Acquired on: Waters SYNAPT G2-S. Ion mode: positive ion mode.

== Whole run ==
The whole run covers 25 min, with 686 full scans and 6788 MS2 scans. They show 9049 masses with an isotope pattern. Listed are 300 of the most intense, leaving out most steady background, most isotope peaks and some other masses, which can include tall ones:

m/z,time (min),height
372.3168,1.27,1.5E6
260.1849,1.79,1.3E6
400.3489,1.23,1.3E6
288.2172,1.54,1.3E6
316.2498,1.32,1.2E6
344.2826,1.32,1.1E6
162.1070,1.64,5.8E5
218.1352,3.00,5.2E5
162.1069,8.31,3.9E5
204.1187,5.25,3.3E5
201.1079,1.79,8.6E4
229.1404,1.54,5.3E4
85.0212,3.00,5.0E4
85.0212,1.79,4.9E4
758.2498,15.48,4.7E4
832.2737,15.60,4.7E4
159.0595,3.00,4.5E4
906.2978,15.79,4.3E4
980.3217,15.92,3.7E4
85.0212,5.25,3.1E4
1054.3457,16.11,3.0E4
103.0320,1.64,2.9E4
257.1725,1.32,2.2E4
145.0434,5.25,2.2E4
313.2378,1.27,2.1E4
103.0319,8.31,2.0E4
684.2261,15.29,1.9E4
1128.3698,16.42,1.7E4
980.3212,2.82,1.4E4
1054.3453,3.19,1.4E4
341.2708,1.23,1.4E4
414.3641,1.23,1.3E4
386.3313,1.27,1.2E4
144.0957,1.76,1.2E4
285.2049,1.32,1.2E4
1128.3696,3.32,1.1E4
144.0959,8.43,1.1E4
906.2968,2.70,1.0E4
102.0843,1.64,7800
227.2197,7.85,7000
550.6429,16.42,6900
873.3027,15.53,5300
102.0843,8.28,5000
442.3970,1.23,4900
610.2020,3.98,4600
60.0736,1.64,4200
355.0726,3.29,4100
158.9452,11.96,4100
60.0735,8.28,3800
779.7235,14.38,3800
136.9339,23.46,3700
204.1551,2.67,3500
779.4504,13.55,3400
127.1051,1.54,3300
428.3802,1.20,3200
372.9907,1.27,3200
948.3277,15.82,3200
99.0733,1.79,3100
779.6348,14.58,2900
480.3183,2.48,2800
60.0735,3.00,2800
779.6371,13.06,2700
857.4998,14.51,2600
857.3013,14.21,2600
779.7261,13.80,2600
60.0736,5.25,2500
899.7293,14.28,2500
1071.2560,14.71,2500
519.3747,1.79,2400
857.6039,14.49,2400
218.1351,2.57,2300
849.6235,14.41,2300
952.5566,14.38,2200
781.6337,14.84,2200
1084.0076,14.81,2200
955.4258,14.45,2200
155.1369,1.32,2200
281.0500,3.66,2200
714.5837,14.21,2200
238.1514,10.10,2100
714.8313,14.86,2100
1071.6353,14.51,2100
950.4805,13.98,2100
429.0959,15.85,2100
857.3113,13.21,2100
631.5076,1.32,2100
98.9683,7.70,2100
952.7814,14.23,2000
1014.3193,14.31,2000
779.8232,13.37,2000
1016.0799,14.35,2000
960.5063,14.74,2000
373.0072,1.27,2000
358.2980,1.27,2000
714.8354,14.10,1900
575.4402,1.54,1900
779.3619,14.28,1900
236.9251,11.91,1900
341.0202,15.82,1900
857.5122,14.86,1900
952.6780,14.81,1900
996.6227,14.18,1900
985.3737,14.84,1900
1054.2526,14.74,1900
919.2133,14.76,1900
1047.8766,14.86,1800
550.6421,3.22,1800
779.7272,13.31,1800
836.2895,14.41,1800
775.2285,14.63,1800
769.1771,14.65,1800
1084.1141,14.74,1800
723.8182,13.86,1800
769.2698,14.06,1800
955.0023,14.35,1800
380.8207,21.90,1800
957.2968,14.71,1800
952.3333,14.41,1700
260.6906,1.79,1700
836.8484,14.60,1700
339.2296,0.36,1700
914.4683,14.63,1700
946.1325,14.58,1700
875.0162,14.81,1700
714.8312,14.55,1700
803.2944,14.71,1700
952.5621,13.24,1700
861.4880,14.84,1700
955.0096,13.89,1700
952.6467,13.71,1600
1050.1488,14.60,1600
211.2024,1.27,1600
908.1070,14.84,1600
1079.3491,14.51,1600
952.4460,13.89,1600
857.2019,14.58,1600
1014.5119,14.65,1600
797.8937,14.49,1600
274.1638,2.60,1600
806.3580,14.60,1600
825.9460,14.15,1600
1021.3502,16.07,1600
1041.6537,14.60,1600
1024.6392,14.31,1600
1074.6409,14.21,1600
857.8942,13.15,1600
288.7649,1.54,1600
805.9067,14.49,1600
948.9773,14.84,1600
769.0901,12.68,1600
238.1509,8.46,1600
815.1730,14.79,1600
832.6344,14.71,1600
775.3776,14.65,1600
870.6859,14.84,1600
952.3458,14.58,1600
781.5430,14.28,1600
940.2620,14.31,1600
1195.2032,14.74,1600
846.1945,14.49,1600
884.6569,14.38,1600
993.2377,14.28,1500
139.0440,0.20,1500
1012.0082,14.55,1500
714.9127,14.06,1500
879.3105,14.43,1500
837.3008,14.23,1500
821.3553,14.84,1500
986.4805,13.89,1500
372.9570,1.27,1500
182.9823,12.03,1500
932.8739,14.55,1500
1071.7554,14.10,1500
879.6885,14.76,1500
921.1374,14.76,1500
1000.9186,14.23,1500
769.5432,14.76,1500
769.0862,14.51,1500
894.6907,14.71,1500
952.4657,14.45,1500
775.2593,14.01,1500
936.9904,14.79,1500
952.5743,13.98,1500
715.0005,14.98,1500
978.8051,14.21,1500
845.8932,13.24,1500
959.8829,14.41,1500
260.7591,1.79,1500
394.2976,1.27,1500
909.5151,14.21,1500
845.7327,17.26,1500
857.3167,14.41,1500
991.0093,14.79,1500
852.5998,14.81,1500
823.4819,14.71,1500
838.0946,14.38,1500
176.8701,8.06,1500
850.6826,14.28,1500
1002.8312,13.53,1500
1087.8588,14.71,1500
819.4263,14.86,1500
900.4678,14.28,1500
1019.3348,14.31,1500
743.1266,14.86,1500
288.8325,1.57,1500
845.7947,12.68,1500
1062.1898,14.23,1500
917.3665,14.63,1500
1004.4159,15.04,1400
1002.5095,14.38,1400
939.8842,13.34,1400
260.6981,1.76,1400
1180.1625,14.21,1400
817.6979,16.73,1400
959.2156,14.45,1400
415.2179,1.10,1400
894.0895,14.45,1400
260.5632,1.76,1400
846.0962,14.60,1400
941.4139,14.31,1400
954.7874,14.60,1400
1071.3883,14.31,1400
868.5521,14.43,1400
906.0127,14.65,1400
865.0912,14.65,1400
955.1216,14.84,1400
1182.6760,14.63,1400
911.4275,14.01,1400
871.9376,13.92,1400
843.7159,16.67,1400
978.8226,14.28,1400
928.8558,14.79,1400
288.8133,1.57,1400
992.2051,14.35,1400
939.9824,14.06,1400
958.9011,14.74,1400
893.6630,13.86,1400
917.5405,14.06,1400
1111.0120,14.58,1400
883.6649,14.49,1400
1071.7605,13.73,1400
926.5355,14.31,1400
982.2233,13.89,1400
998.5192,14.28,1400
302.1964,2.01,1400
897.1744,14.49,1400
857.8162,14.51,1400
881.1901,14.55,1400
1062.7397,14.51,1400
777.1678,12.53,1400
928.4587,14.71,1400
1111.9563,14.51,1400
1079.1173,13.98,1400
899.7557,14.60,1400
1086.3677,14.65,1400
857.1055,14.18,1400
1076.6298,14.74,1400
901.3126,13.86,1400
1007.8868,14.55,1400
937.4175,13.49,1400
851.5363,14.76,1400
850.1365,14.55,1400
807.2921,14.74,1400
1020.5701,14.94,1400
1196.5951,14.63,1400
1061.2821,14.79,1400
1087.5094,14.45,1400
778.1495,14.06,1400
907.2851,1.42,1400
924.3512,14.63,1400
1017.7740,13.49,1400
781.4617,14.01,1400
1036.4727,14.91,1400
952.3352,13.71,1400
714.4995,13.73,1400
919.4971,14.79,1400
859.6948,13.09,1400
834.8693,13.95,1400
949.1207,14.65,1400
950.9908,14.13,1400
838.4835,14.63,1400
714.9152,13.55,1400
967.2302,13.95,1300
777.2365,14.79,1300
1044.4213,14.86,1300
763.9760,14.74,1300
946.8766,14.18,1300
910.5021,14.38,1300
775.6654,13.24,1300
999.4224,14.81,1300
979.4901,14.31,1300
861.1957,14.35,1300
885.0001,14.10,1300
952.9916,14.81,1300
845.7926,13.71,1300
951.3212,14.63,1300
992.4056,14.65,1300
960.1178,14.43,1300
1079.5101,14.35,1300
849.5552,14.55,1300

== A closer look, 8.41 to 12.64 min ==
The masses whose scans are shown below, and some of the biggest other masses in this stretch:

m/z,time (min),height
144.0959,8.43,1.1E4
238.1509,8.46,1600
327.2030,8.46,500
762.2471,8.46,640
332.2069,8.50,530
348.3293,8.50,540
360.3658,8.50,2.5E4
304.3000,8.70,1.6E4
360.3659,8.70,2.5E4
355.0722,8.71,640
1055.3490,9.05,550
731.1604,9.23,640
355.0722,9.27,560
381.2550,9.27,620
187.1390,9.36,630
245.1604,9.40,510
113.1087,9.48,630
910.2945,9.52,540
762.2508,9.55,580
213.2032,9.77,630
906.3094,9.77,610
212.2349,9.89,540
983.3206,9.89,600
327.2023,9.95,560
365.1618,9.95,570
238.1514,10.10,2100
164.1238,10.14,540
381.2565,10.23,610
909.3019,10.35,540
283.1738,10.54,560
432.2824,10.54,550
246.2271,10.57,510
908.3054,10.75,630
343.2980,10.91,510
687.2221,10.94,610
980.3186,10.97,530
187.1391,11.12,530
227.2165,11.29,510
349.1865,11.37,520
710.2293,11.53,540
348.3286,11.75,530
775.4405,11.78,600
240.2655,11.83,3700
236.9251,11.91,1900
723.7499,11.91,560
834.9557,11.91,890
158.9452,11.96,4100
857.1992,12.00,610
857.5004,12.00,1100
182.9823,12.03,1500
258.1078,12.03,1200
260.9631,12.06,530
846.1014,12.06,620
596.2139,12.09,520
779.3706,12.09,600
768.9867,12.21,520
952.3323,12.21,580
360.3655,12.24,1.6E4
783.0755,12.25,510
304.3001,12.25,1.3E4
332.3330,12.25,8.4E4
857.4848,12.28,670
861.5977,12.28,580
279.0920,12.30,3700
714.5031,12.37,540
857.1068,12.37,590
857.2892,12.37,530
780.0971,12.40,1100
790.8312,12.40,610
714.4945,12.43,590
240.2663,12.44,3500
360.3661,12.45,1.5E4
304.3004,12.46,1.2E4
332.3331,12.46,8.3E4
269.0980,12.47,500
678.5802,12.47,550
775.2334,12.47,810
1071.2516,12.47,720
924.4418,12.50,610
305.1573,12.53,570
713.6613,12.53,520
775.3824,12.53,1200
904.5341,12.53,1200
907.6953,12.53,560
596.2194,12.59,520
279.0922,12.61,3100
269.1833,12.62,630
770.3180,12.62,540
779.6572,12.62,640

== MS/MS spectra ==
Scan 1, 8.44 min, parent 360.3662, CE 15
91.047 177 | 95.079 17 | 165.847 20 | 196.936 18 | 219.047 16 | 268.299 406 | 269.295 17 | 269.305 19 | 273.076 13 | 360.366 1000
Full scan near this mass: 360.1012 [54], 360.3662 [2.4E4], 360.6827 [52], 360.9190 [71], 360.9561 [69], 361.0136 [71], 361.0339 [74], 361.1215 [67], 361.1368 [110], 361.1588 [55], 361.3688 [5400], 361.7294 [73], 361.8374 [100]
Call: Tentatively Cetalkonium, CCCCCCCCCCCCCCCC[N+](C)(C)Cc1ccccc1 or a related isomer (C25H46N, [M]+). Likely class: Benzene and substituted derivatives. A better scan would help confirm this.
Peak formulas, by exact mass: m/z 268.299 C18H38N+ (loss of C7H8)

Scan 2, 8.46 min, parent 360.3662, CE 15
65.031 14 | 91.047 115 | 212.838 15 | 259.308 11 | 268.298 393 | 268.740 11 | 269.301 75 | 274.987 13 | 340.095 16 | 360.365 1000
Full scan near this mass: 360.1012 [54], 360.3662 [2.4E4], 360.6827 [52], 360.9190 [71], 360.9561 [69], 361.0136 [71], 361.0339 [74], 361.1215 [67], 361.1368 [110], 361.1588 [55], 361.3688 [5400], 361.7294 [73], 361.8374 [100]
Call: Tentatively Cetalkonium, CCCCCCCCCCCCCCCC[N+](C)(C)Cc1ccccc1 or a related isomer (C25H46N, [M]+). A better scan would help confirm this.
Peak formulas, by exact mass: m/z 268.298 C18H38N+ (loss of C7H8)

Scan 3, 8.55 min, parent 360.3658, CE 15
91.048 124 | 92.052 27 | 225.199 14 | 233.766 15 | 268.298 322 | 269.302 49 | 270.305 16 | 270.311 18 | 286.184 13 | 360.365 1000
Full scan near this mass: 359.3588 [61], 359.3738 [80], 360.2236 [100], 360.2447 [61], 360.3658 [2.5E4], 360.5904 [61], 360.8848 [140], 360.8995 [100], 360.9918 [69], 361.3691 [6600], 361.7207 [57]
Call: Tentatively Cetalkonium, CCCCCCCCCCCCCCCC[N+](C)(C)Cc1ccccc1 or a related isomer (C25H46N, [M]+).
Ranked candidates for C25H46N [M]+: Cetalkonium, CCCCCCCCCCCCCCCC[N+](C)(C)Cc1ccccc1, p=0.44; something else, p=0.56
Peak formulas, by exact mass: m/z 268.298 C18H38N+ (loss of C7H8); m/z 270.311 C18H40N+ (loss of C7H6)

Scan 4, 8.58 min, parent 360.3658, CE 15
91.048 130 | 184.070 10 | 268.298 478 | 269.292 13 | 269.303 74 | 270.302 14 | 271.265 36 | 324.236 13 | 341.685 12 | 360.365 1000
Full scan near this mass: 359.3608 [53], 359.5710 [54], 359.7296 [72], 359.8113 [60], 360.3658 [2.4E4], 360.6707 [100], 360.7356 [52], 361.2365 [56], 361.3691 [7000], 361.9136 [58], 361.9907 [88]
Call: Tentatively Cetalkonium, CCCCCCCCCCCCCCCC[N+](C)(C)Cc1ccccc1 or a related isomer (C25H46N, [M]+). Likely class: Benzene and substituted derivatives. A better scan would help confirm this.
Peak formulas, by exact mass: m/z 268.298 C18H38N+ (loss of C7H8)

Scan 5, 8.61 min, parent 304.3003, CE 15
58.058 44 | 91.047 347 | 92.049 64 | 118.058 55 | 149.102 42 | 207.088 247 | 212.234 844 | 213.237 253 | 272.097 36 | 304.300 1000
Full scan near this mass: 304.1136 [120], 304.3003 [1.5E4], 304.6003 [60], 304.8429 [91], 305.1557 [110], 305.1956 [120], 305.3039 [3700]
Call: Composition C21H38N+; not identified further. A better scan would help confirm this.

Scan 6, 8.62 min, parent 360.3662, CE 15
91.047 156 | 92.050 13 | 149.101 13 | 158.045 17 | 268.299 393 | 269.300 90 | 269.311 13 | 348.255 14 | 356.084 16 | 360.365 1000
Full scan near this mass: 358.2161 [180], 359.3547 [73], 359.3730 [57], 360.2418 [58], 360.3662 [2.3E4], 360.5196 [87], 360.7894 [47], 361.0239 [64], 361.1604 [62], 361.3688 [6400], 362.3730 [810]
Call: Tentatively Cetalkonium, CCCCCCCCCCCCCCCC[N+](C)(C)Cc1ccccc1 or a related isomer (C25H46N, [M]+). Likely class: Benzene and substituted derivatives. A better scan would help confirm this.
Peak formulas, by exact mass: m/z 268.299 C18H38N+ (loss of C7H8); m/z 360.365 C25H46N+ precursor

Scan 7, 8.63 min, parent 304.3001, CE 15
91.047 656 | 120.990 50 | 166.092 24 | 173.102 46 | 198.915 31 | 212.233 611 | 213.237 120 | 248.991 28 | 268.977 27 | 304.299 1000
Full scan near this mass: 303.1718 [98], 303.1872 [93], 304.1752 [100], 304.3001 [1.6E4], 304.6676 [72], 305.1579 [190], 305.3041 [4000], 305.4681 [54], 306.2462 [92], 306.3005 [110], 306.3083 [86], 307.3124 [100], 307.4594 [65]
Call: Composition C21H38N+; not identified further. A better scan would help confirm this. Much of the strong signal is not assigned to this ion.

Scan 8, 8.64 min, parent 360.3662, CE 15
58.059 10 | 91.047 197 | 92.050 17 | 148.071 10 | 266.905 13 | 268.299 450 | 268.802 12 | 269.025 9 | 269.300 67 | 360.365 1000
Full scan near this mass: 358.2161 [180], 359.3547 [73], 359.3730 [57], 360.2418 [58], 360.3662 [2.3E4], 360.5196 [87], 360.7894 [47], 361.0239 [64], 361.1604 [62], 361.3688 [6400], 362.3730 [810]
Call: Tentatively Cetalkonium, CCCCCCCCCCCCCCCC[N+](C)(C)Cc1ccccc1 or a related isomer (C25H46N, [M]+). Likely class: Benzene and substituted derivatives. A better scan would help confirm this.
Peak formulas, by exact mass: m/z 268.299 C18H38N+ (loss of C7H8); m/z 360.365 C25H46N+ precursor

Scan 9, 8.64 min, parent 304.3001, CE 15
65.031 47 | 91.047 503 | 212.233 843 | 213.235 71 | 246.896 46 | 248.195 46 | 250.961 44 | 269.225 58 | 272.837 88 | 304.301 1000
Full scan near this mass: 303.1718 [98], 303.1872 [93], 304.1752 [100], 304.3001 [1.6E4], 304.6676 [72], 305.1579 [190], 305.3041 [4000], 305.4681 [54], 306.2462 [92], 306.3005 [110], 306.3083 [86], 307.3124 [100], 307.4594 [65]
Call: Composition C21H38N+; not identified further. A better scan would help confirm this. Much of the strong signal is not assigned to this ion.

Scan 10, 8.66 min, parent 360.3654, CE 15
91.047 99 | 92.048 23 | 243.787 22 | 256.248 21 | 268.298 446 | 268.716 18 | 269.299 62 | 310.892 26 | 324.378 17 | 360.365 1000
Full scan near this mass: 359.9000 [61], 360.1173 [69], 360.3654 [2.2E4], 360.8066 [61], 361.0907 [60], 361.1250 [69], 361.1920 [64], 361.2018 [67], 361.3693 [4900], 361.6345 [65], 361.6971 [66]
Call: Tentatively Cetalkonium, CCCCCCCCCCCCCCCC[N+](C)(C)Cc1ccccc1 or a related isomer (C25H46N, [M]+).
Ranked candidates for C25H46N [M]+: Cetalkonium, CCCCCCCCCCCCCCCC[N+](C)(C)Cc1ccccc1, p=0.44; something else, p=0.56
Peak formulas, by exact mass: m/z 268.298 C18H38N+ (loss of C7H8); m/z 360.365 C25H46N+ precursor

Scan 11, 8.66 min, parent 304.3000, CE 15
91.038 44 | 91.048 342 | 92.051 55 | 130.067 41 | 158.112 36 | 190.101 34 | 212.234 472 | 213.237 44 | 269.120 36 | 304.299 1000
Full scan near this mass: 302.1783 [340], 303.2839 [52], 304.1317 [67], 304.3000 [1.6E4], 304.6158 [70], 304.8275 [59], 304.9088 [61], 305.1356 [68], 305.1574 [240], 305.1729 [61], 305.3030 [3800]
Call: Likely Benzododecinium, CCCCCCCCCCCC[N+](C)(C)Cc1ccccc1 or a close isomer (C21H38N, [M]+). Likely class: Benzene and substituted derivatives. A better scan would help confirm this.
Peak formulas, by exact mass: m/z 212.234 C14H30N+ (loss of C7H8); m/z 304.299 C21H38N+ precursor

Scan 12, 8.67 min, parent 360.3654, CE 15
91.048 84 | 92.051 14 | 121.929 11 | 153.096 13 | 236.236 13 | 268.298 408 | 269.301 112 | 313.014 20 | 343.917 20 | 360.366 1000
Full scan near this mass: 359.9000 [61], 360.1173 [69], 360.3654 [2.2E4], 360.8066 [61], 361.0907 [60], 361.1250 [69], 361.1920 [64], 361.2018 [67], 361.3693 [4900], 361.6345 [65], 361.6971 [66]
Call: Formula candidates: C25H46N+ 0.09.

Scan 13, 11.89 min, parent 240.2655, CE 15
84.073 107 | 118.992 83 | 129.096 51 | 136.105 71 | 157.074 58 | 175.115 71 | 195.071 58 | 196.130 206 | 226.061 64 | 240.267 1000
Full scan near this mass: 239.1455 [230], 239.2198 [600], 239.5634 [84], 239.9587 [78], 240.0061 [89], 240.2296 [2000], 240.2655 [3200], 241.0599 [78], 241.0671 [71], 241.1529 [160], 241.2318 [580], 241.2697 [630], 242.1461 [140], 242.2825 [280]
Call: Composition C16H34N+; not identified further. Possibly formed in the source.

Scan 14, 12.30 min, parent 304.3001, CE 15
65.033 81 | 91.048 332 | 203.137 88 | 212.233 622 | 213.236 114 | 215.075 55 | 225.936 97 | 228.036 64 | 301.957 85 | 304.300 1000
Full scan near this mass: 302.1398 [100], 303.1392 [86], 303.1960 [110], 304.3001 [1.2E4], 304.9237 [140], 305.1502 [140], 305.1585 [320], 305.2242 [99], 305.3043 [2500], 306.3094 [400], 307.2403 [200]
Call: Ion formula probably C21H38N+. Much of the strong signal is not assigned to this ion.

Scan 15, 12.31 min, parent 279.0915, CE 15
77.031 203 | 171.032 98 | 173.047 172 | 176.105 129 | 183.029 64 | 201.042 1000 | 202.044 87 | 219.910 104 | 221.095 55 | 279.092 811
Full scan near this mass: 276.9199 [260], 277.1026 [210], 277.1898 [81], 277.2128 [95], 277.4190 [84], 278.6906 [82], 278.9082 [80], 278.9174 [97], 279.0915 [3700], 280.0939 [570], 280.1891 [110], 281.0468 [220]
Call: Composition C18H16OP+; not identified further. Much of the strong signal is not assigned to this ion.

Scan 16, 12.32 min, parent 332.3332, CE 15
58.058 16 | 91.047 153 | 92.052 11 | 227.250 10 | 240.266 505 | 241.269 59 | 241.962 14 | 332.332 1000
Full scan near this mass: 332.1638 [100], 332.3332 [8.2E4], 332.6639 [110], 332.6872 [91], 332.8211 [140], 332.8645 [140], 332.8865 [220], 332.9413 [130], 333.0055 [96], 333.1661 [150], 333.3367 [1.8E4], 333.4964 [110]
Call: Likely Benzyl-dimethyl-tetradecylammonium, CCCCCCCCCCCCCC[N+](C)(C)Cc1ccccc1 or a close isomer (C23H42N, [M]+). A better scan would help confirm this.
Peak formulas, by exact mass: m/z 240.266 C16H34N+ (loss of C7H8); m/z 332.332 C23H42N+ precursor

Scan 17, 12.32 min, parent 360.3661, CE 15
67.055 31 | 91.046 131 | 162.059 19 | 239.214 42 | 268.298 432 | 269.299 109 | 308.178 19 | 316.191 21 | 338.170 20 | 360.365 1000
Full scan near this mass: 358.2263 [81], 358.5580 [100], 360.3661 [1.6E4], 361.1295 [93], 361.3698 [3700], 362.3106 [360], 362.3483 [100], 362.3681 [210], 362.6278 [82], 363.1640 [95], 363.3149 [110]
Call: Tentatively Cetalkonium, CCCCCCCCCCCCCCCC[N+](C)(C)Cc1ccccc1 or a related isomer (C25H46N, [M]+). A better scan would help confirm this.
Peak formulas, by exact mass: m/z 67.055 C5H7+; m/z 268.298 C18H38N+ (loss of C7H8)

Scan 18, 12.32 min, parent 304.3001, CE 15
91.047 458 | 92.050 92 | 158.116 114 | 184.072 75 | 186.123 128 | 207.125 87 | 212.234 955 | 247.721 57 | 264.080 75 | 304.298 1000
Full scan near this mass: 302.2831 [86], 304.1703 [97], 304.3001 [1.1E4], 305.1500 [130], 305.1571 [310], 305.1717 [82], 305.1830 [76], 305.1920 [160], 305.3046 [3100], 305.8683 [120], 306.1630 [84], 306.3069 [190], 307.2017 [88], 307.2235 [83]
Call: Ion formula probably C21H38N+. A better scan would help confirm this. Much of the strong signal is not assigned to this ion.

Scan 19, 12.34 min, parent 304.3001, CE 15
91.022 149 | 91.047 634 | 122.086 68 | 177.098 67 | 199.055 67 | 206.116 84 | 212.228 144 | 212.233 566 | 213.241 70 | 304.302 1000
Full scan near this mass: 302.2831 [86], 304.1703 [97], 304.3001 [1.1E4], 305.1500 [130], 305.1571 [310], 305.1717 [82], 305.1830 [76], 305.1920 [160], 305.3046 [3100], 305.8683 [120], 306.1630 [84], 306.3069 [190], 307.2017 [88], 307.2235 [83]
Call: Ion formula probably C21H38N+. A better scan would help confirm this. Much of the strong signal is not assigned to this ion.

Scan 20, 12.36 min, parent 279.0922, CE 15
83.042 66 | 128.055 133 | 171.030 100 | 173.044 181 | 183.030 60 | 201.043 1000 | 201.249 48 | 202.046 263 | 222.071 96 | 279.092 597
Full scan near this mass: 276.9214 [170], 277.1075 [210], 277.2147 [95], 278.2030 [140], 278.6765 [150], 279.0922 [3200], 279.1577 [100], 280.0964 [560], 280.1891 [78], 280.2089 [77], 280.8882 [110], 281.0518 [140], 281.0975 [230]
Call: Ion formula probably C18H16OP+. A better scan would help confirm this. Much of the strong signal is not assigned to this ion.

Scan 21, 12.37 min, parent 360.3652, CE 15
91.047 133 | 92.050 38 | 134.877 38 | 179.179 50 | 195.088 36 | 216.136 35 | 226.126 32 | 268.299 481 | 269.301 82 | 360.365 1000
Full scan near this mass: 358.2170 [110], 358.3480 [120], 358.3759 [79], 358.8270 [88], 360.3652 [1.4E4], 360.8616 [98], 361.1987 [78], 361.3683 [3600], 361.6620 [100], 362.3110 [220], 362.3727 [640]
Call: Tentatively Cetalkonium, CCCCCCCCCCCCCCCC[N+](C)(C)Cc1ccccc1 or a related isomer (C25H46N, [M]+). Likely class: Benzene and substituted derivatives. A better scan would help confirm this.
Peak formulas, by exact mass: m/z 179.179 C13H23+; m/z 268.299 C18H38N+ (loss of C7H8); m/z 360.365 C25H46N+ precursor

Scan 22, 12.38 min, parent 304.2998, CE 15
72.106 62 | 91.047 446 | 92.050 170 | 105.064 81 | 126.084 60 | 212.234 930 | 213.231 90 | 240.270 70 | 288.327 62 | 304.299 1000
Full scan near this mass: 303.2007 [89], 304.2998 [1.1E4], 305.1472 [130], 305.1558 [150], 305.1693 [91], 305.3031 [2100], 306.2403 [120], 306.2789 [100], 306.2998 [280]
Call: Tentatively Benzododecinium, CCCCCCCCCCCC[N+](C)(C)Cc1ccccc1 or a related isomer (C21H38N, [M]+).
Ranked candidates for C21H38N [M]+: Benzododecinium, CCCCCCCCCCCC[N+](C)(C)Cc1ccccc1, p=0.32; something else, p=0.68
Peak formulas, by exact mass: m/z 212.234 C14H30N+ (loss of C7H8); m/z 240.270 C16H34N+ (loss of C5H4); m/z 304.299 C21H38N+ precursor

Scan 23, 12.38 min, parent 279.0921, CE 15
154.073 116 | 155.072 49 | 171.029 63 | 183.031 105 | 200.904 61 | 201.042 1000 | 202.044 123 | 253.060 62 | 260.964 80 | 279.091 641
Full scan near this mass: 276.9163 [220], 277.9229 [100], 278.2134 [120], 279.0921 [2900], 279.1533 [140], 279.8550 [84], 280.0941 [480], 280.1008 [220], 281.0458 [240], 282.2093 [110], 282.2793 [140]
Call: Ion formula probably C18H16OP+. A better scan would help confirm this. Much of the strong signal is not assigned to this ion.

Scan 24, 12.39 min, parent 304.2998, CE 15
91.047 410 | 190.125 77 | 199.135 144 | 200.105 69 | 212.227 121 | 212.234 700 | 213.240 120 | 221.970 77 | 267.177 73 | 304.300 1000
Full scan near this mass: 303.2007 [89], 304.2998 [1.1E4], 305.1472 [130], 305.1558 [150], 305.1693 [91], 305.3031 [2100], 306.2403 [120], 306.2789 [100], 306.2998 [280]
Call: Ion formula probably C21H38N+. Much of the strong signal is not assigned to this ion.

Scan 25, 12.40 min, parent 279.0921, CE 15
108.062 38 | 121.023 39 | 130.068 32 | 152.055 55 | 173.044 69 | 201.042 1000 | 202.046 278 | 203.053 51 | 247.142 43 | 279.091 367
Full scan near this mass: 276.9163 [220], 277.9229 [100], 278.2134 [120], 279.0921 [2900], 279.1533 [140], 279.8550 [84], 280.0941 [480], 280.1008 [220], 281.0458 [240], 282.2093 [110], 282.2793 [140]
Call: [M+H]+ of C18H15OP, probably Triphenylphosphine oxide, O=P(c1ccccc1)(c1ccccc1)c1ccccc1. Much of the strong signal is not assigned to this ion.

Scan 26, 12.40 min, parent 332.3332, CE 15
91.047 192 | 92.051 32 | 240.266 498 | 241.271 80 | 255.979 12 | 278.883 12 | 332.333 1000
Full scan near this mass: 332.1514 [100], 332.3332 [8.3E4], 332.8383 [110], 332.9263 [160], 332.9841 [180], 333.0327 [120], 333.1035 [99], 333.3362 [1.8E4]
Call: Likely Benzyl-dimethyl-tetradecylammonium, CCCCCCCCCCCCCC[N+](C)(C)Cc1ccccc1 or a close isomer (C23H42N, [M]+). Likely class: Benzene and substituted derivatives. A better scan would help confirm this.
Peak formulas, by exact mass: m/z 240.266 C16H34N+ (loss of C7H8); m/z 332.333 C23H42N+ precursor

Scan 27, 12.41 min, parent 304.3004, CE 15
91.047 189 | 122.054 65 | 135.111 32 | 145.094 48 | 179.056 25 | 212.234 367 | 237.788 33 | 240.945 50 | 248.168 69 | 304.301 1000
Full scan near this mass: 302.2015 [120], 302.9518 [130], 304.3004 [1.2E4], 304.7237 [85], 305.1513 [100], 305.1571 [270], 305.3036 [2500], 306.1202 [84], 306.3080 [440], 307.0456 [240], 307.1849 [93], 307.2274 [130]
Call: Composition C21H38N+; not identified further. A better scan would help confirm this.

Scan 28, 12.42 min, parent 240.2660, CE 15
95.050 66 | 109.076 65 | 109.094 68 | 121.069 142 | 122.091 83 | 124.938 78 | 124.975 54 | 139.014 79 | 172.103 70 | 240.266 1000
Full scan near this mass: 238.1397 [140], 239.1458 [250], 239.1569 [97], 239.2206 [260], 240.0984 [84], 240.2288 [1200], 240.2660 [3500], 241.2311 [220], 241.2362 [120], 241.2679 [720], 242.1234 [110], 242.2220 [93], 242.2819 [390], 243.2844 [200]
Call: Composition C16H34N+; not identified further. Possibly formed in the source.

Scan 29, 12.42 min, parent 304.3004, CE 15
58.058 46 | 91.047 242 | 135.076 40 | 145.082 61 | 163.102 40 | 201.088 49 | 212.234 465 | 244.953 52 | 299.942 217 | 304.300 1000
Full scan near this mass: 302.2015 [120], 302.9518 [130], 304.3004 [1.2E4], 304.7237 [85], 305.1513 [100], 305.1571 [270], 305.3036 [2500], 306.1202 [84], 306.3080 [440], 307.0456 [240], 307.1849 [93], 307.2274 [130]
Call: Tentatively Benzododecinium, CCCCCCCCCCCC[N+](C)(C)Cc1ccccc1 or a related isomer (C21H38N, [M]+).

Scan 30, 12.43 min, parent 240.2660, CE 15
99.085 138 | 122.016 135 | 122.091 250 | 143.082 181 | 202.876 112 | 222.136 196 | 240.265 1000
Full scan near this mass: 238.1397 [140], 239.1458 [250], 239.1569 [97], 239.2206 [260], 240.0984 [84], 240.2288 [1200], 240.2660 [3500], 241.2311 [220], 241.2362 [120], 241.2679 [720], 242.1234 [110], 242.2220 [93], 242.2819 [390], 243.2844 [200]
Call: Composition C16H34N+; not identified further. Possibly formed in the source.

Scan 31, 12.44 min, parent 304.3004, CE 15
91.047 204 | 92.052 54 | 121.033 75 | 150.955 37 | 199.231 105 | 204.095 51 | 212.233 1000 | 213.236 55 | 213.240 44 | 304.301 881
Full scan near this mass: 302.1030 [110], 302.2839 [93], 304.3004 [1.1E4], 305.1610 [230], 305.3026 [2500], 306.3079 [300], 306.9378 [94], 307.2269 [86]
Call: Composition C21H38N+; not identified further. A better scan would help confirm this.

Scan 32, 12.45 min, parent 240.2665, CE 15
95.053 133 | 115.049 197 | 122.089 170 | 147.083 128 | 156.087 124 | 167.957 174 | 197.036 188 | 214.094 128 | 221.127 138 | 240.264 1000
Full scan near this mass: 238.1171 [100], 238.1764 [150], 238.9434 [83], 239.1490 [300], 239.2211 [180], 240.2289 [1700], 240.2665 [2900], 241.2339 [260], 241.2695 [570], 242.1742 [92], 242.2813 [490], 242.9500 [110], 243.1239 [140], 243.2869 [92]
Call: Composition C16H34N+; not identified further. Possibly formed in the source. Much of the strong signal is not assigned to this ion.

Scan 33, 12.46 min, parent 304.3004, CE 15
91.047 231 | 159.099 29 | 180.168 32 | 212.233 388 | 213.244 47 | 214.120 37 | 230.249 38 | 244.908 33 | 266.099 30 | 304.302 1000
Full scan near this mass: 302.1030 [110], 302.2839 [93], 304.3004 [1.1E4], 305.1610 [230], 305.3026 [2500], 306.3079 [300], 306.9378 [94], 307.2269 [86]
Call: Ion formula probably C21H38N+.

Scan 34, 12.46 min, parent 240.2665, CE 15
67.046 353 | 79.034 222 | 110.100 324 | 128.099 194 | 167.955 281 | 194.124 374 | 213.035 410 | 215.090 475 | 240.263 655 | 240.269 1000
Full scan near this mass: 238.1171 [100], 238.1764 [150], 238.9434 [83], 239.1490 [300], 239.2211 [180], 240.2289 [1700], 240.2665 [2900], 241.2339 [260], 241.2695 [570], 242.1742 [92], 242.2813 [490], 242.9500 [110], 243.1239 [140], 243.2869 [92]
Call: Composition C16H34N+; not identified further. Possibly formed in the source. Much of the strong signal is not assigned to this ion.

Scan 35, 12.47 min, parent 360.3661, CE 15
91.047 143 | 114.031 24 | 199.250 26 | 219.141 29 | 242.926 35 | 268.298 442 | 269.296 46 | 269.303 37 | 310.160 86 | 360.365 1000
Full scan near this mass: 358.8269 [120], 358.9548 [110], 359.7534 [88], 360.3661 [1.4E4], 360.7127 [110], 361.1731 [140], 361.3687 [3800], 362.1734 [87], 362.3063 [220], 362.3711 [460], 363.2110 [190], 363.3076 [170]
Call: Tentatively Cetalkonium, CCCCCCCCCCCCCCCC[N+](C)(C)Cc1ccccc1 or a related isomer (C25H46N, [M]+). A better scan would help confirm this.
Peak formulas, by exact mass: m/z 268.298 C18H38N+ (loss of C7H8); m/z 360.365 C25H46N+ precursor

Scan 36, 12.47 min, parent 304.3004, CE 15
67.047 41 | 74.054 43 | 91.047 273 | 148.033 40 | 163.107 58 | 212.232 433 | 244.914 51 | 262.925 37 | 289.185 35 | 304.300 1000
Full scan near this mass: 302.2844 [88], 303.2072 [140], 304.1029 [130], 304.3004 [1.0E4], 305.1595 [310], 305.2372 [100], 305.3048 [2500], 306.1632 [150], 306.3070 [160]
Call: Composition C21H38N+; not identified further. A better scan would help confirm this.

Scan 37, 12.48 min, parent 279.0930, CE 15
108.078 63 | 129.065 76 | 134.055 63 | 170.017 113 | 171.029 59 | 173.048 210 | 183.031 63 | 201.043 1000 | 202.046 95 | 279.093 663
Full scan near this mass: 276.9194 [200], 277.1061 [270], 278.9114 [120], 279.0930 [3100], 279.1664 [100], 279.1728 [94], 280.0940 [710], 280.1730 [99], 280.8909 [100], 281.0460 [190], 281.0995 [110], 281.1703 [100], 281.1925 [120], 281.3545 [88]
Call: Ion formula probably C18H16OP+. A better scan would help confirm this. Much of the strong signal is not assigned to this ion.

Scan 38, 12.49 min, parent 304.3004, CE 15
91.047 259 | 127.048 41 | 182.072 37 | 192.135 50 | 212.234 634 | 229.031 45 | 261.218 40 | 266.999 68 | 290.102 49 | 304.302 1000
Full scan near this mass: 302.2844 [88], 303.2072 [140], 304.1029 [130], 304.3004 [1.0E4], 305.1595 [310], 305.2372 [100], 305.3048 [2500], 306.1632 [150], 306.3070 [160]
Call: Tentatively Benzododecinium, CCCCCCCCCCCC[N+](C)(C)Cc1ccccc1 or a related isomer (C21H38N, [M]+).
Peak formulas, by exact mass: m/z 212.234 C14H30N+ (loss of C7H8); m/z 304.302 C21H38N+ precursor

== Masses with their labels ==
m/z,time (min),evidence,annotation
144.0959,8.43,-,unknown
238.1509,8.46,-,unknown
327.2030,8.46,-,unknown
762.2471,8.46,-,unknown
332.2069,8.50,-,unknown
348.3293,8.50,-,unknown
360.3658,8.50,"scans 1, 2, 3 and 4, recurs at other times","tentatively Cetalkonium or an isomer, C25H46N [M]+, usually a lab contaminant (perhaps background, or a peak's tail)"
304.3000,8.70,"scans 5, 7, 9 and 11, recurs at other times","likely Benzododecinium or an isomer, C21H38N [M]+, usually a lab contaminant (perhaps background, or a peak's tail)"
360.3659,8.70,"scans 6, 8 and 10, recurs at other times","tentatively Cetalkonium or an isomer, C25H46N [M]+, usually a lab contaminant (perhaps background, or a peak's tail)"
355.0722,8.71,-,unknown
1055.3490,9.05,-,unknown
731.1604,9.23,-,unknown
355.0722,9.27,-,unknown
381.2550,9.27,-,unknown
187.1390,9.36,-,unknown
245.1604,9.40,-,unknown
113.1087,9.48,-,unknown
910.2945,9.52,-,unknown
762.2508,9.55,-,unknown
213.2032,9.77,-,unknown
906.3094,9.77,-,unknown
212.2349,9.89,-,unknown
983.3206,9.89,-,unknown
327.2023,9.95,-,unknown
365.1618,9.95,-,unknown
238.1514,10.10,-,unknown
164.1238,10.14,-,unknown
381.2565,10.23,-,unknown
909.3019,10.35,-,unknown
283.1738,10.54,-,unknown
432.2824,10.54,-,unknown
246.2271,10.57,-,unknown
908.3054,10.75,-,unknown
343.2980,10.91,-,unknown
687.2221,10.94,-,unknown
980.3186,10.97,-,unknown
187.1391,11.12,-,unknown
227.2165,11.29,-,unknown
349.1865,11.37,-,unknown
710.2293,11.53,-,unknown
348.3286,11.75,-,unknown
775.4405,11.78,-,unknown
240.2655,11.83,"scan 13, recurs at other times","probably C16H34N+ (perhaps background, or a peak's tail)"
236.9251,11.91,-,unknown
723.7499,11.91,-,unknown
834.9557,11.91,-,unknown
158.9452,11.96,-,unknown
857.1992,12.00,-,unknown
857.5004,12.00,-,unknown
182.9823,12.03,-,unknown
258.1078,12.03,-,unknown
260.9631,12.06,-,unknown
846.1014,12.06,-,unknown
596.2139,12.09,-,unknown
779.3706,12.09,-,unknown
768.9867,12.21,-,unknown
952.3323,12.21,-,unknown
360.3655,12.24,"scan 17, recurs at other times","tentatively Cetalkonium or an isomer, C25H46N [M]+, usually a lab contaminant (perhaps background, or a peak's tail)"
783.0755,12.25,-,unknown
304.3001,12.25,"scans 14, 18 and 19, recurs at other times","tentatively C21H38N+ (the spectrum may be mixed) (perhaps background, or a peak's tail)"
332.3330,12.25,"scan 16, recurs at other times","likely Benzyl-dimethyl-tetradecylammonium or an isomer, C23H42N [M]+, usually a lab contaminant (perhaps background, or a peak's tail)"
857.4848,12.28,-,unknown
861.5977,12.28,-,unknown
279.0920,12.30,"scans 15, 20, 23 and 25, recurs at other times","likely Triphenylphosphine oxide, C18H15OP [M+H]+ (the spectrum may be mixed), usually a lab contaminant (perhaps background, or a peak's tail)"
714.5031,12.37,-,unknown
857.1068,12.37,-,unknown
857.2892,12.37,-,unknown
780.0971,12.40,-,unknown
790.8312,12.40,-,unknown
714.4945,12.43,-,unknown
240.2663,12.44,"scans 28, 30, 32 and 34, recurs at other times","probably C16H34N+ (perhaps background, or a peak's tail)"
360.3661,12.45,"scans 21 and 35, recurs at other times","tentatively Cetalkonium or an isomer, C25H46N [M]+, usually a lab contaminant (perhaps background, or a peak's tail)"
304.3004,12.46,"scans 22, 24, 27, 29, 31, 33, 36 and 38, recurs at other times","tentatively Benzododecinium or an isomer, C21H38N [M]+, usually a lab contaminant (perhaps background, or a peak's tail)"
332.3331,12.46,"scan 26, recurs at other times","likely Benzyl-dimethyl-tetradecylammonium or an isomer, C23H42N [M]+, usually a lab contaminant (perhaps background, or a peak's tail)"
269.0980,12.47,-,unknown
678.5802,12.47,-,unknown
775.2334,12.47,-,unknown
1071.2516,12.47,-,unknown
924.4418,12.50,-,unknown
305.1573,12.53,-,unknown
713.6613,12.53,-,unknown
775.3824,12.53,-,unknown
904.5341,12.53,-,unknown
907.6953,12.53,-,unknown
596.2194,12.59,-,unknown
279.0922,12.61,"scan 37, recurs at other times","tentatively C18H16OP+ (the spectrum may be mixed) (perhaps background, or a peak's tail)"
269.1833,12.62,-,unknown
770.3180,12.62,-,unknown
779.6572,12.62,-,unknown